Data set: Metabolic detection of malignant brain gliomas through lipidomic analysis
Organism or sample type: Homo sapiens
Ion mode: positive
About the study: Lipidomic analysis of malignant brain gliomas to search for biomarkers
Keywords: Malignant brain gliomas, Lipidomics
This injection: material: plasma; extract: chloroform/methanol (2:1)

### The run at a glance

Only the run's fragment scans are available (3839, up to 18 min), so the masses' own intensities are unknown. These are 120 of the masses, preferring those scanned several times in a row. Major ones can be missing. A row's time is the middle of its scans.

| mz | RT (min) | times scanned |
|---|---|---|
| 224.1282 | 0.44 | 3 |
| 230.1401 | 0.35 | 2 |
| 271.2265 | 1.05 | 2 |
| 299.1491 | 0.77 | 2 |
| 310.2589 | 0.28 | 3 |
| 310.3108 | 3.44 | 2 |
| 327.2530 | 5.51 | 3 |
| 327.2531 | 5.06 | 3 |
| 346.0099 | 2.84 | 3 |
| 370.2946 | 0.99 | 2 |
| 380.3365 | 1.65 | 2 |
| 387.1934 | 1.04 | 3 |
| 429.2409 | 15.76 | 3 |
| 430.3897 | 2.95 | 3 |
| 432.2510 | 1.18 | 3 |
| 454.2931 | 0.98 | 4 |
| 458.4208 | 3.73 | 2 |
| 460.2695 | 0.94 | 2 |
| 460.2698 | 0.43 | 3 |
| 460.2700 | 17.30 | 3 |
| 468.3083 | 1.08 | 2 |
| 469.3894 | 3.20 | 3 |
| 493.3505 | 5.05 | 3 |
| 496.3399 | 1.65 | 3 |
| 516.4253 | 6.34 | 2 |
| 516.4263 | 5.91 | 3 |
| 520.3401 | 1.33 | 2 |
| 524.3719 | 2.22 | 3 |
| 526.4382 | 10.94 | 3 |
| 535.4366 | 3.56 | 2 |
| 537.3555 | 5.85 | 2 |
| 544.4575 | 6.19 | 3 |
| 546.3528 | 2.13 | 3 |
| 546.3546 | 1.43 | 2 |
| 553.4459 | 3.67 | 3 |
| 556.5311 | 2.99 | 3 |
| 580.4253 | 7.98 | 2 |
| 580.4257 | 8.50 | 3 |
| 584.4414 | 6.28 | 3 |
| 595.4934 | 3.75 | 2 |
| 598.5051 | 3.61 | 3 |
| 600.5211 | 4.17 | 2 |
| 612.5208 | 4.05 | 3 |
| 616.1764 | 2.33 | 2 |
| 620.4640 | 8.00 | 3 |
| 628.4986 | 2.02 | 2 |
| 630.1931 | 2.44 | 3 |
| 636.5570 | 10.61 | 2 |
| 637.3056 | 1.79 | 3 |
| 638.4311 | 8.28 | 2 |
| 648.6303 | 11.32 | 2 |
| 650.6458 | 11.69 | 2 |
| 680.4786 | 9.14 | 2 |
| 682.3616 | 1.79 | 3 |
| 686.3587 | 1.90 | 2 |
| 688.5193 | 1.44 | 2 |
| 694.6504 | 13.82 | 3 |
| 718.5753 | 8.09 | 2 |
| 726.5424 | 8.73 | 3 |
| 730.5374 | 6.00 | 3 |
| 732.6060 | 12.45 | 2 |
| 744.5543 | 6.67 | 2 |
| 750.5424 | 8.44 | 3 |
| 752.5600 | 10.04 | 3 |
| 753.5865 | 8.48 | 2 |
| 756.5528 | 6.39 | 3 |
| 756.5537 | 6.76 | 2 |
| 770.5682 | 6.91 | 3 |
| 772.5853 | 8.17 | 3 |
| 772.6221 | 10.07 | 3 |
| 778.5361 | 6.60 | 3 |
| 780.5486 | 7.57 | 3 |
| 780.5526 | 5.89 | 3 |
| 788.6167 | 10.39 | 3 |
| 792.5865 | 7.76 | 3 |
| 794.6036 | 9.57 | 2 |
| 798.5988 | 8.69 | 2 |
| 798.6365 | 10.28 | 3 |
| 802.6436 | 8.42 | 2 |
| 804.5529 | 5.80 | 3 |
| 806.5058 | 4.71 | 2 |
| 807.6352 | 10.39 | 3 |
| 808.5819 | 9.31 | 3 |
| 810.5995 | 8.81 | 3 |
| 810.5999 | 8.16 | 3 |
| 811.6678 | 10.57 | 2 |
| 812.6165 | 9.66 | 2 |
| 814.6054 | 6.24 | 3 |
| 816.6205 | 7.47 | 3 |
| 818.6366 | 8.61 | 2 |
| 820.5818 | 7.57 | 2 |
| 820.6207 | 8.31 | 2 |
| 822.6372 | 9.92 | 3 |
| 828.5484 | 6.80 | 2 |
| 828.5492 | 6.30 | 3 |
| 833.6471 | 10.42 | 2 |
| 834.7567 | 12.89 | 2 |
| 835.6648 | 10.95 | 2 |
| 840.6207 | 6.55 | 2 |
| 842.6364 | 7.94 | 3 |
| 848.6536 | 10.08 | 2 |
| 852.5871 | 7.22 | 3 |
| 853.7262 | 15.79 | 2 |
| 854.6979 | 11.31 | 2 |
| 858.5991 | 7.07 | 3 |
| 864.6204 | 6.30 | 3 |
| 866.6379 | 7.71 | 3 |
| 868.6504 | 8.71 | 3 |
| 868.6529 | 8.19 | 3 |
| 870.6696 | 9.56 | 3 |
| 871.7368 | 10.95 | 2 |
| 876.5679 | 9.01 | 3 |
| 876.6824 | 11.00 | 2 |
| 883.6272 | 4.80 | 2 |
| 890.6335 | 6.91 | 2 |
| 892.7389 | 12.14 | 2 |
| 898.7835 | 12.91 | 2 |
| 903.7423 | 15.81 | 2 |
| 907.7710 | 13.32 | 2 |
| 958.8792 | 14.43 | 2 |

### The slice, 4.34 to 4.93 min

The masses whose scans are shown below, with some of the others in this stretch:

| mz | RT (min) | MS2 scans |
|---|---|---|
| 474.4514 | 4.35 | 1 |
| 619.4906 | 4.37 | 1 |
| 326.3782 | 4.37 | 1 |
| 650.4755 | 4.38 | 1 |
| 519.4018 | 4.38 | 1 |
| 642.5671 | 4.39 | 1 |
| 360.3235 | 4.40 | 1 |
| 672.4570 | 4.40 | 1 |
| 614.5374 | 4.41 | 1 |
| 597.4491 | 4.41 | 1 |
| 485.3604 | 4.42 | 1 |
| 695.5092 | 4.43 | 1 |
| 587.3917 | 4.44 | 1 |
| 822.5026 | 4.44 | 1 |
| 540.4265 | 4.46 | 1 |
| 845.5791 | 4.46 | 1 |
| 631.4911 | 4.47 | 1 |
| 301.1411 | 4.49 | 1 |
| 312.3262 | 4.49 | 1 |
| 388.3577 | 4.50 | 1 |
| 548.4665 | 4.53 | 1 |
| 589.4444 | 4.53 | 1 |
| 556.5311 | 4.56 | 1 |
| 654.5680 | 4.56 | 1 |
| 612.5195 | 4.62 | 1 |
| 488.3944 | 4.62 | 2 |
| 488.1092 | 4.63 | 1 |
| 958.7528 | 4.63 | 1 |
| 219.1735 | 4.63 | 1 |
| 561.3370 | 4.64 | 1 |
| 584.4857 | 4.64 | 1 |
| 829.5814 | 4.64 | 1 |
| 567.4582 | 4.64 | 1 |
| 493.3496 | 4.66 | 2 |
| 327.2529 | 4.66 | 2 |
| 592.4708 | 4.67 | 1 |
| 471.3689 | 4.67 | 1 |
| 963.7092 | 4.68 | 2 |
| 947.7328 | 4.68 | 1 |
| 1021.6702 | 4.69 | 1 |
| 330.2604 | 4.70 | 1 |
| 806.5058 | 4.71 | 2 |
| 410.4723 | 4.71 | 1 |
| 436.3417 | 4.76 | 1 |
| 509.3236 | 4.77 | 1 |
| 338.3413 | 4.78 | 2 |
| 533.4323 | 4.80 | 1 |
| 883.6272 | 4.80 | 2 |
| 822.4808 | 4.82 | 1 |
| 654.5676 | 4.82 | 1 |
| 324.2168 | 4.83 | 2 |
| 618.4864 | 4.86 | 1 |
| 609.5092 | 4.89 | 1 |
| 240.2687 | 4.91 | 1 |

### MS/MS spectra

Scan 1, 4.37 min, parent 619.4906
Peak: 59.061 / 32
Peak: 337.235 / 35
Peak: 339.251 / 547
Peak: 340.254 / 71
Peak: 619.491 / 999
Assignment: Tentative composition C36H68NaO6+. (p = 0.61).
Peak formulas, by exact mass:
m/z 619.491 C36H68NaO6+ (precursor)
m/z 339.251 C18H36NaO4+
m/z 337.235 C18H34NaO4+

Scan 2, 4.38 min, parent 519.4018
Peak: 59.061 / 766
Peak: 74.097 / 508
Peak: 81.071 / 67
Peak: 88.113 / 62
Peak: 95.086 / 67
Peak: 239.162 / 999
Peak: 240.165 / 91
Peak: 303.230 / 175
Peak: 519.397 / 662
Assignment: Fragments with one fitting formula: 95.086 C7H11+, 88.113 C5H14N+, 81.071 C6H9+, 74.097 C4H12N+, 59.061 C2H7N2+. Ranked ion formulas (unconfirmed): C27H55N2O7+ 0.12.

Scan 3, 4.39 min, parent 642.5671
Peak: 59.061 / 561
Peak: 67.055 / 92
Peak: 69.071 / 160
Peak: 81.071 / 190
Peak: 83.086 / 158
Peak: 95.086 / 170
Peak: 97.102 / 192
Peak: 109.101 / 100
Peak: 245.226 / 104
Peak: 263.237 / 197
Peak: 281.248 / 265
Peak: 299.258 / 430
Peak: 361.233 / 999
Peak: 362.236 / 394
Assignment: Fragments with one fitting formula: 109.101 C8H13+, 97.102 C7H13+, 95.086 C7H11+, 83.086 C6H11+, 81.071 C6H9+, 69.071 C5H9+, 67.055 C5H7+, 59.061 C2H7N2+.

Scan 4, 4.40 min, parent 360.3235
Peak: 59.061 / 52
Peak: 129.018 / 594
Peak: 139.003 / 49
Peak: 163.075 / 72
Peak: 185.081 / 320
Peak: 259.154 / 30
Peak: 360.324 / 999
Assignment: Composition C22H43NNaO+; not identified further. This ion alone may not settle the call.

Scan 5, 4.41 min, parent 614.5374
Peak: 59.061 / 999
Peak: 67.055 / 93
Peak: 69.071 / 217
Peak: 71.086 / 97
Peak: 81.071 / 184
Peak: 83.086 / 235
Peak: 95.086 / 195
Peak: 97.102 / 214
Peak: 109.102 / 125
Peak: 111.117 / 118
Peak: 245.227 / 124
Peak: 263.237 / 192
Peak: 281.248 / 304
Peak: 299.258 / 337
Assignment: Tentative composition C36H72NO6+. (p = 0.62).
Peak formulas, by exact mass:
m/z 299.258 C18H35O3+
m/z 281.248 C18H33O2+
m/z 263.237 C18H31O+
m/z 245.227 C18H29+
m/z 111.117 C8H15+
m/z 109.102 C8H13+
m/z 97.102 C7H13+
m/z 95.086 C7H11+
m/z 83.086 C6H11+
m/z 81.071 C6H9+
m/z 71.086 C5H11+
m/z 69.071 C5H9+
m/z 67.055 C5H7+

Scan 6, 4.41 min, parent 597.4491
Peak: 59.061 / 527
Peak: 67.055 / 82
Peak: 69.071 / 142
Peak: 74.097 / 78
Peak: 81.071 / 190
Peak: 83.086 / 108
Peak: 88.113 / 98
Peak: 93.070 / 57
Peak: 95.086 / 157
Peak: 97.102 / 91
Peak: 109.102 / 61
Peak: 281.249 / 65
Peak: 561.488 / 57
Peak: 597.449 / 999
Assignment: Tentative composition C36H62NaO5+. This ion alone may not settle the call. (p = 0.74).
Peak formulas, by exact mass:
m/z 597.449 C36H62NaO5+ (precursor)
m/z 281.249 C18H33O2+
m/z 109.102 C8H13+
m/z 97.102 C7H13+
m/z 95.086 C7H11+
m/z 93.070 C7H9+
m/z 83.086 C6H11+
m/z 81.071 C6H9+
m/z 69.071 C5H9+
m/z 67.055 C5H7+

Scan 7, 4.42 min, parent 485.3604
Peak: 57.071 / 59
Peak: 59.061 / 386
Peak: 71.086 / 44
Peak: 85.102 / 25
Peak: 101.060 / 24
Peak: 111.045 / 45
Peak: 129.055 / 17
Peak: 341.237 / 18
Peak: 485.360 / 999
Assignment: Fragments with one fitting formula: 85.102 C6H13+, 71.086 C5H11+, 59.061 C2H7N2+, 57.071 C4H9+. Ranked ion formulas (unconfirmed): C26H49N2O6+ 0.09.

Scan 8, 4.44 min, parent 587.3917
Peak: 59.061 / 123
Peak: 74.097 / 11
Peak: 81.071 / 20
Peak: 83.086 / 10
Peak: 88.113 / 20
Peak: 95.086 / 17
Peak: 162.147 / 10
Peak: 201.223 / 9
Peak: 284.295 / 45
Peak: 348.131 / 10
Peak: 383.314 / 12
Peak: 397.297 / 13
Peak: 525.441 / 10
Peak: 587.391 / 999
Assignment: Tentative composition C33H56NaO7+. This ion alone may not settle the call.

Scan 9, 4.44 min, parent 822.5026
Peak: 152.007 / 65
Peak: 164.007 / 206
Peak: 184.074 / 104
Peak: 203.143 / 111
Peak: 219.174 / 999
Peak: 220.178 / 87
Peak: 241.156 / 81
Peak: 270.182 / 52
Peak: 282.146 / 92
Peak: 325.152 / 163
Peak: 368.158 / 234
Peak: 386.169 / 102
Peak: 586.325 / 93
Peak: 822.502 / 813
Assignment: C48H69N3NaO7+; most likely C48H69N3O7 as [M+Na]+. No structure assigned. (p = 0.82).
Chance of each structure for C48H69N3O7 [M+Na]+:
CC(C)(C)c1cc(Cn2c(=O)n(Cc3cc(C(C)(C)C)c(O)c(C(C)(C)C)c3)c(=O)n(Cc3cc(C(C)(C)C)c(O)c(C(C)(C)CO)c3)c2=O)cc(C(C)(C)C)c1O (in silico) 0.07
CC(C)(C)c1cc(Cn2c(=O)n(Cc3cc(C(C)(C)C)c(O)c(C(C)(C)C)c3)c(=O)n(C(O)c3cc(C(C)(C)C)c(O)c(C(C)(C)C)c3)c2=O)cc(C(C)(C)C)c1O (in silico) 0.04
CC(C)(C)c1cc(Cn2c(=O)n(Cc3cc(C(C)(C)C)c(O)c(C(C)(C)C)c3)c(=O)n(Cc3cc(C(C)(C)C)c(O)c(C(C)(C)C)c3O)c2=O)cc(C(C)(C)C)c1O (in silico) 0.04
not listed 0.85
Peak formulas, by exact mass:
m/z 822.502 C48H69N3NaO7+ (precursor)
m/z 586.325 C33H45N3NaO5+
m/z 325.152 C17H22N2NaO3+
m/z 203.143 C14H19O+
m/z 164.007 C4H3N3NaO3+
m/z 152.007 C3H3N3NaO3+

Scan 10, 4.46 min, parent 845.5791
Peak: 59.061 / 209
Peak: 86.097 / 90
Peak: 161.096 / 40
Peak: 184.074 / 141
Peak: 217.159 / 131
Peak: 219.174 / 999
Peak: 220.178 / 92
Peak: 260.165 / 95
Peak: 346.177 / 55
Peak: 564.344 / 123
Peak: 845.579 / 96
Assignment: Fragments with one fitting formula: 86.097 C5H12N+, 59.061 C2H7N2+.

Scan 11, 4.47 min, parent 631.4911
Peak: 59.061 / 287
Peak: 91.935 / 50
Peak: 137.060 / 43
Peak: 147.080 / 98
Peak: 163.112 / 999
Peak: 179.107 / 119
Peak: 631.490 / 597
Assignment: Fragments with one fitting formula: 59.061 C2H7N2+. Ranked ion formulas (unconfirmed): C34H67N2O8+ 0.10.

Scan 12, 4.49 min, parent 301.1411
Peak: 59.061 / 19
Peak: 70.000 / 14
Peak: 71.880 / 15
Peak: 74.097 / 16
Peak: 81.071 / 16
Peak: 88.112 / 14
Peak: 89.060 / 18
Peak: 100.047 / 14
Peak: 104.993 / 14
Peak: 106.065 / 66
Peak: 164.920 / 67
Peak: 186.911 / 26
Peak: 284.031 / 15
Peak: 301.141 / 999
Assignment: Fragments with one fitting formula: 106.065 C7H8N+, 89.060 C4H9O2+, 88.112 C5H14N+, 81.071 C6H9+, 74.097 C4H12N+, 59.061 C2H7N2+. Possible markers: 89.060 (polyethylene glycol unit).

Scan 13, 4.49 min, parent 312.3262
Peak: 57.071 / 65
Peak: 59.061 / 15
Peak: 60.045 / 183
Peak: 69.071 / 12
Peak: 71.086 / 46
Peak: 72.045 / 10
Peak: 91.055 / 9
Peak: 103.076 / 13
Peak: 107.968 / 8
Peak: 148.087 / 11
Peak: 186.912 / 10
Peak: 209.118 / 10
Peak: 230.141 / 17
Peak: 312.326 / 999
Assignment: [M+H]+ of C20H41NO; a weak lead is N-octadecylacetamide, CCCCCCCCCCCCCCCCCCNC(C)=O or something close to it. (p = 0.66).
Peak formulas, by exact mass:
m/z 312.326 C20H42NO+ (precursor)
m/z 72.045 C3H6NO+
m/z 71.086 C5H11+
m/z 69.071 C5H9+
m/z 60.045 C2H6NO+
m/z 57.071 C4H9+

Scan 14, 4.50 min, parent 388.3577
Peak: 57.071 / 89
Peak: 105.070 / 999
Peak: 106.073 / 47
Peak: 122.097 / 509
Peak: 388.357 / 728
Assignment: [M+H]+ of C26H45NO; a weak lead is N-(2-phenylethyl)octadecanamide, CCCCCCCCCCCCCCCCCC(=O)NCCc1ccccc1 or something close to it. The candidate was generated in silico. (p = 0.68). Class: Fatty Acyls.
Peak formulas, by exact mass:
m/z 388.357 C26H46NO+ (precursor)
m/z 122.097 C8H12N+
m/z 105.070 C8H9+
m/z 57.071 C4H9+

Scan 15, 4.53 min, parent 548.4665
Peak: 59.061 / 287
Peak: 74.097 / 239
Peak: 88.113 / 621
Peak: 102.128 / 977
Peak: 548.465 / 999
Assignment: C32H63NNaO4+; most likely C32H63NO4 as [M+Na]+. No structure assigned. This ion alone may not settle the call. (p = 0.70).
Peak formulas, by exact mass:
m/z 548.465 C32H63NNaO4+ (precursor)
m/z 102.128 C6H16N+
m/z 88.113 C5H14N+
m/z 74.097 C4H12N+

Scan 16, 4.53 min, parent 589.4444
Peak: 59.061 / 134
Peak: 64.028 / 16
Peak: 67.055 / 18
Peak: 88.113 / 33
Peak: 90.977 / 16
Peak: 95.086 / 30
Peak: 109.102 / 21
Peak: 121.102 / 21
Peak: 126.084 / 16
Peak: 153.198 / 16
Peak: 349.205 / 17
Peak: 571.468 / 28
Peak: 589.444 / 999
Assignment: Composition C34H62NaO6+; not identified further. This ion alone may not settle the call.

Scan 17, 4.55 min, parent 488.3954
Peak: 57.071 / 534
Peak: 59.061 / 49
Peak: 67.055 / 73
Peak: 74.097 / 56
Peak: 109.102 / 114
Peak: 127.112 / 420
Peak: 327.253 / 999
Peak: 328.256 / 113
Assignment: Tentative composition C27H54NO6+.
Peak formulas, by exact mass:
m/z 327.253 C19H35O4+
m/z 127.112 C8H15O+
m/z 109.102 C8H13+
m/z 67.055 C5H7+
m/z 57.071 C4H9+

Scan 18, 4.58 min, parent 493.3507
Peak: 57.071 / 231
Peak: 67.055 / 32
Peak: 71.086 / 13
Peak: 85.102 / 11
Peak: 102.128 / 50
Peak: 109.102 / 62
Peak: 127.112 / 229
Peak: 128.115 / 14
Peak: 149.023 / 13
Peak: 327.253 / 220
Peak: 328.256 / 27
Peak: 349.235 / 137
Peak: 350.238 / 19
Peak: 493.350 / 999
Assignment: Tentative composition C27H50NaO6+.
Peak formulas, by exact mass:
m/z 493.350 C27H50NaO6+ (precursor)
m/z 349.235 C19H34NaO4+
m/z 149.023 C8H5O3+
m/z 127.112 C8H15O+
m/z 109.102 C8H13+
m/z 85.102 C6H13+
m/z 71.086 C5H11+
m/z 67.055 C5H7+
m/z 57.071 C4H9+

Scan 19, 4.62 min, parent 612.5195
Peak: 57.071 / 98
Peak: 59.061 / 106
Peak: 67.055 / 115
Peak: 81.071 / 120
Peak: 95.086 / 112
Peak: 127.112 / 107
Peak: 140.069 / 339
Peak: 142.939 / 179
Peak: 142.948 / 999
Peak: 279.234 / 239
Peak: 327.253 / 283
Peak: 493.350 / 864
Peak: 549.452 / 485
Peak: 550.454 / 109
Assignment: Tentative composition C36H70NO6+. Some main peaks are unassigned, so the spectrum may be mixed.

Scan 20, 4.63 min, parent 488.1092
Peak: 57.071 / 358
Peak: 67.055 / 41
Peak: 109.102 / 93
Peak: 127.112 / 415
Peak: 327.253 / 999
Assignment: Fragments with one fitting formula: 109.102 C8H13+, 57.071 C4H9+.

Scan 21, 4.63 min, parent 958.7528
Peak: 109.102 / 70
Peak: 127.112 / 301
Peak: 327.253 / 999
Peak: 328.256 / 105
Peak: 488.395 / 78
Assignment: Tentative composition C54H104NO12+.
Peak formulas, by exact mass:
m/z 488.395 C27H54NO6+
m/z 327.253 C19H35O4+
m/z 127.112 C8H15O+
m/z 109.102 C8H13+

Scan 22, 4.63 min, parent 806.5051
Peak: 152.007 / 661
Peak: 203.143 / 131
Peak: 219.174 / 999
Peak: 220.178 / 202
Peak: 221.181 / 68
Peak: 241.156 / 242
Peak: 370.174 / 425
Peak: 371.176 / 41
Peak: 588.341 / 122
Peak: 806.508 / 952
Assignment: Tentatively Irganox 3114, CC(C)(C)c1cc(Cn2c(=O)n(Cc3cc(C(C)(C)C)c(O)c(C(C)(C)C)c3)c(=O)n(Cc3cc(C(C)(C)C)c(O)c(C(C)(C)C)c3)c2=O)cc(C(C)(C)C)c1O (C48H69N3O6, [M+Na]+). (p = 0.69). Class: Benzene and substituted derivatives.
Chance of each structure for C48H69N3O6 [M+Na]+:
Irganox 3114, CC(C)(C)c1cc(Cn2c(=O)n(Cc3cc(C(C)(C)C)c(O)c(C(C)(C)C)c3)c(=O)n(Cc3cc(C(C)(C)C)c(O)c(C(C)(C)C)c3)c2=O)cc(C(C)(C)C)c1O 0.69
not listed 0.31
Peak formulas, by exact mass:
m/z 806.508 C48H69N3NaO6+ (precursor)
m/z 370.174 C18H25N3NaO4+
m/z 203.143 C14H19O+
m/z 152.007 C3H3N3NaO3+

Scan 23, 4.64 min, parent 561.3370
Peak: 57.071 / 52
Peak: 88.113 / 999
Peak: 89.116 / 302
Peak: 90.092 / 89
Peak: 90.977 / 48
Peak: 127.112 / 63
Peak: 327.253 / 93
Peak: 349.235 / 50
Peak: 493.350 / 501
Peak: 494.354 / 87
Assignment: Fragments with one fitting formula: 90.092 C4H12NO+, 88.113 C5H14N+, 57.071 C4H9+.

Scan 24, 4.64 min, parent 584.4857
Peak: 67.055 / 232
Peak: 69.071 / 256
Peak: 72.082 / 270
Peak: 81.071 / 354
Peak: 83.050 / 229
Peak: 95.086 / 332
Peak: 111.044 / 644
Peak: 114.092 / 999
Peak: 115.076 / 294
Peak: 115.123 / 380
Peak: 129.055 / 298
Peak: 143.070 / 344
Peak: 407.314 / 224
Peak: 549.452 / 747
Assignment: Composition C34H66NO6+; not identified further. This scan alone may not settle the call. (p = 0.90).
Peak formulas, by exact mass:
m/z 549.452 C34H61O5+
m/z 143.070 C7H11O3+
m/z 129.055 C6H9O3+
m/z 115.076 C6H11O2+
m/z 111.044 C6H7O2+
m/z 95.086 C7H11+
m/z 83.050 C5H7O+
m/z 81.071 C6H9+
m/z 69.071 C5H9+
m/z 67.055 C5H7+

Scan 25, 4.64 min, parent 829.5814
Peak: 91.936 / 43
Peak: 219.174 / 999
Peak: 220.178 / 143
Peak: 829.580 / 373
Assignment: Tentative composition C45H83NO10P+. The selected precursor is its M+1 isotope peak. (p = 0.54)

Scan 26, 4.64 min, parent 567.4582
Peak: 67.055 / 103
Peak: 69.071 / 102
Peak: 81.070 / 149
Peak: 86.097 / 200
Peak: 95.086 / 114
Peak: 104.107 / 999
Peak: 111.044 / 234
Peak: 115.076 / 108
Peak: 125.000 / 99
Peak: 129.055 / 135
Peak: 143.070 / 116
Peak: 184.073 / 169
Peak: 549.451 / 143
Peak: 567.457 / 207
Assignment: Tentative composition C30H65NO6P+. The selected precursor is its M+1 isotope peak. (p = 0.66)

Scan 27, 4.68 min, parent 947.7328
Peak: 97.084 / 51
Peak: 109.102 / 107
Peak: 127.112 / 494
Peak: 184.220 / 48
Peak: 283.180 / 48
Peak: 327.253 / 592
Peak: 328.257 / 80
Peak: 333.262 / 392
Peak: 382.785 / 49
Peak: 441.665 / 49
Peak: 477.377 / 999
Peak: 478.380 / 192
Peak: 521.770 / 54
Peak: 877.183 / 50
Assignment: Tentative composition C58H100NaO8+. This ion alone may not settle the call. (p = 0.53).
Peak formulas, by exact mass:
m/z 333.262 C25H33+
m/z 127.112 C8H15O+
m/z 109.102 C8H13+

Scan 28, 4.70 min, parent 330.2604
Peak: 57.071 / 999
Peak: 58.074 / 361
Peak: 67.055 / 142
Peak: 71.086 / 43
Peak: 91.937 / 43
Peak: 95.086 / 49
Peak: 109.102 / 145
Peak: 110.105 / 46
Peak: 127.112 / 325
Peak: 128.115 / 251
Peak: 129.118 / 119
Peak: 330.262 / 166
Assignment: Fragments with one fitting formula: 109.102 C8H13+, 67.055 C5H7+, 57.071 C4H9+.

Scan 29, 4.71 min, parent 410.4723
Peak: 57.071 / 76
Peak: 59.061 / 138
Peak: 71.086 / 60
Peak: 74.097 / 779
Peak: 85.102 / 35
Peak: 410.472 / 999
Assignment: Ranked ion formulas (unconfirmed): C28H60N+ 0.82. Assuming C28H60N+: assigned ions: 85.102 C6H13+, 74.097 C4H12N+, 71.086 C5H11+, 57.071 C4H9+.

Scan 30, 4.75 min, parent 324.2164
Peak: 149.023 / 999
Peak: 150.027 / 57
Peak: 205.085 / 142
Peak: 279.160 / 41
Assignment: [M+NH4]+ of C18H26O4; a weak lead is 2-O-(3-methylbutyl) 1-O-pentyl benzene-1,2-dicarboxylate, CCCCCOC(=O)c1ccccc1C(=O)OCCC(C)C or something close to it. (p = 0.51). Class: Benzene and substituted derivatives.
Peak formulas, by exact mass:
m/z 279.160 C16H23O4+
m/z 149.023 C8H5O3+

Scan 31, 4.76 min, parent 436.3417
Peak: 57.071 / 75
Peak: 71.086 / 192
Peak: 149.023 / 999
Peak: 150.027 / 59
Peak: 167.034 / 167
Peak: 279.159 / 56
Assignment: C26H46NO4+; most likely C26H42O4 as [M+NH4]+. No structure assigned. (p = 0.93). Class: Benzene and substituted derivatives.
Chance of each structure for C26H42O4 [M+NH4]+:
Dinonyl phthalate, CCCCCCCCCOC(=O)c1ccccc1C(=O)OCCCCCCCCC 0.11
Octyl decyl phthalate, CCCCCCCCCCOC(=O)c1ccccc1C(=O)OCCCCCCCC 0.05
1-O-heptyl 2-O-undecyl benzene-1,2-dicarboxylate, CCCCCCCCCCCOC(=O)c1ccccc1C(=O)OCCCCCCC 0.04
bis(2-ethylheptyl) benzene-1,2-dicarboxylate, CCCCCC(CC)COC(=O)c1ccccc1C(=O)OCC(CC)CCCCC 0.03
not listed 0.77
Peak formulas, by exact mass:
m/z 279.159 C16H23O4+
m/z 167.034 C8H7O4+
m/z 149.023 C8H5O3+
m/z 71.086 C5H11+
m/z 57.071 C4H9+

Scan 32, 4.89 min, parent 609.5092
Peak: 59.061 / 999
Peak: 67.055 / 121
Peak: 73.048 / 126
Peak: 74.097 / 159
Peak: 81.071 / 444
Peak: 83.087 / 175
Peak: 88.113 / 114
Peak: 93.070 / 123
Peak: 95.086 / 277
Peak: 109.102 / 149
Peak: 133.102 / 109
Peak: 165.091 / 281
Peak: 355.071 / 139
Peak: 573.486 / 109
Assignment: Tentative composition C37H69O6+. (p = 0.66).
Peak formulas, by exact mass:
m/z 165.091 C10H13O2+
m/z 133.102 C10H13+
m/z 109.102 C8H13+
m/z 95.086 C7H11+
m/z 93.070 C7H9+
m/z 83.087 C6H11+
m/z 81.071 C6H9+
m/z 67.055 C5H7+

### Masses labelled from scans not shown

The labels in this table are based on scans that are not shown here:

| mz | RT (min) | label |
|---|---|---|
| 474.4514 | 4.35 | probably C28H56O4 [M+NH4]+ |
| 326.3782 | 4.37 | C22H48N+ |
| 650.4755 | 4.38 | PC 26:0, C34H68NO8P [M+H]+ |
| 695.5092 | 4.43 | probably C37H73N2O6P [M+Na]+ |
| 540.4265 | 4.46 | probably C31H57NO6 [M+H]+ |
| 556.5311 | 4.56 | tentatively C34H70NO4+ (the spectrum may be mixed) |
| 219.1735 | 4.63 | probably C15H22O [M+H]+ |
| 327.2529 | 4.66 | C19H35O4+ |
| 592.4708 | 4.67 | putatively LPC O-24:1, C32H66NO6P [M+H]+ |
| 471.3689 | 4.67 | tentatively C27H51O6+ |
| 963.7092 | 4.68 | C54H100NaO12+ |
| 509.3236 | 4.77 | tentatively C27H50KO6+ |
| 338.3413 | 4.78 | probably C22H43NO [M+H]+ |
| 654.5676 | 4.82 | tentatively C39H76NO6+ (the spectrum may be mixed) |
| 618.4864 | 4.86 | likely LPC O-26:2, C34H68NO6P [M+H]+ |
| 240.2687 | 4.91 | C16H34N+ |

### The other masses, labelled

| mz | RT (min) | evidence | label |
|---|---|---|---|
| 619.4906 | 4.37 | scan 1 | tentatively C36H68NaO6+ |
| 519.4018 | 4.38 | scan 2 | not assigned |
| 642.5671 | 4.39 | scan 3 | not assigned |
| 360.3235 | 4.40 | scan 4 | probably C22H43NNaO+ |
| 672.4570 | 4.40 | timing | probably [M+Na]+ of the molecule that gives 650.4755 (PC 26:0) |
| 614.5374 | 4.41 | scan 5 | tentatively C36H72NO6+ |
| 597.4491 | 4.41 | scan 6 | tentatively C36H62NaO5+ |
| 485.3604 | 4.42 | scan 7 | not assigned |
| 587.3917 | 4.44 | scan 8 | tentatively C33H56NaO7+ |
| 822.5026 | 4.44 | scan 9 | probably C48H69N3O7 [M+Na]+ |
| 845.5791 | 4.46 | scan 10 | not assigned |
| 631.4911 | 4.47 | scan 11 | not assigned |
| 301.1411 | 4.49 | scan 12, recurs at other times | not assigned (perhaps background, or a peak's tail) |
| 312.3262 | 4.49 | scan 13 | tentatively N-octadecylacetamide or an isomer, C20H41NO [M+H]+ |
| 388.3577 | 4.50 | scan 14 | tentatively N-(2-phenylethyl)octadecanamide or an isomer, C26H45NO [M+H]+ |
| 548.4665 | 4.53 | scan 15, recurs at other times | probably C32H63NO4 [M+Na]+ (perhaps background, or a peak's tail) |
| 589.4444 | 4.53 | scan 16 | probably C34H62NaO6+ |
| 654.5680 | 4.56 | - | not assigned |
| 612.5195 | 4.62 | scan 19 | tentatively C36H70NO6+ (the spectrum may be mixed) |
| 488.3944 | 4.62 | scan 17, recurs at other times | tentatively C27H54NO6+ (perhaps background, or a peak's tail) |
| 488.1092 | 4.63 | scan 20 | not assigned |
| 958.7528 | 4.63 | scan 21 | tentatively C54H104NO12+ |
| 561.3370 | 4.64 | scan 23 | not assigned |
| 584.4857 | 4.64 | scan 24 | probably C34H66NO6+ |
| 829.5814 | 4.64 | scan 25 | perhaps an isotope peak of C45H83NO10P+ |
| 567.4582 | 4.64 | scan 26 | perhaps an isotope peak of C30H65NO6P+ |
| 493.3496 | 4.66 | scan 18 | tentatively C27H50NaO6+ |
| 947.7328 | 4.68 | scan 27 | tentatively C58H100NaO8+ |
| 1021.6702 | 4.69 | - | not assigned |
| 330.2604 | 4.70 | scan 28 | not assigned |
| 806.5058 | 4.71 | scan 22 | tentatively Irganox 3114, C48H69N3O6 [M+Na]+, usually a lab contaminant |
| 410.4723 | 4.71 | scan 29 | not assigned |
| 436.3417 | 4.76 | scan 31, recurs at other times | probably C26H42O4 [M+NH4]+ (perhaps background, or a peak's tail) |
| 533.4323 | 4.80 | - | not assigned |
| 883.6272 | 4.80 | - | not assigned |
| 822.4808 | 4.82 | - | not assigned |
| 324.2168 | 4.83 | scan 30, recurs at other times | tentatively 2-O-(3-methylbutyl) 1-O-pentyl benzene-1,2-dicarboxylate or an isomer, C18H26O4 [M+NH4]+, usually a lab contaminant (perhaps background, or a peak's tail) |
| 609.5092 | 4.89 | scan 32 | tentatively C37H69O6+ |

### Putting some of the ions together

- At 4.38 min, 2 masses probably come from one molecule, PC 26:0 (C34H68NO8P): 650.4755 [M+H]+ and 672.4570 [M+Na]+.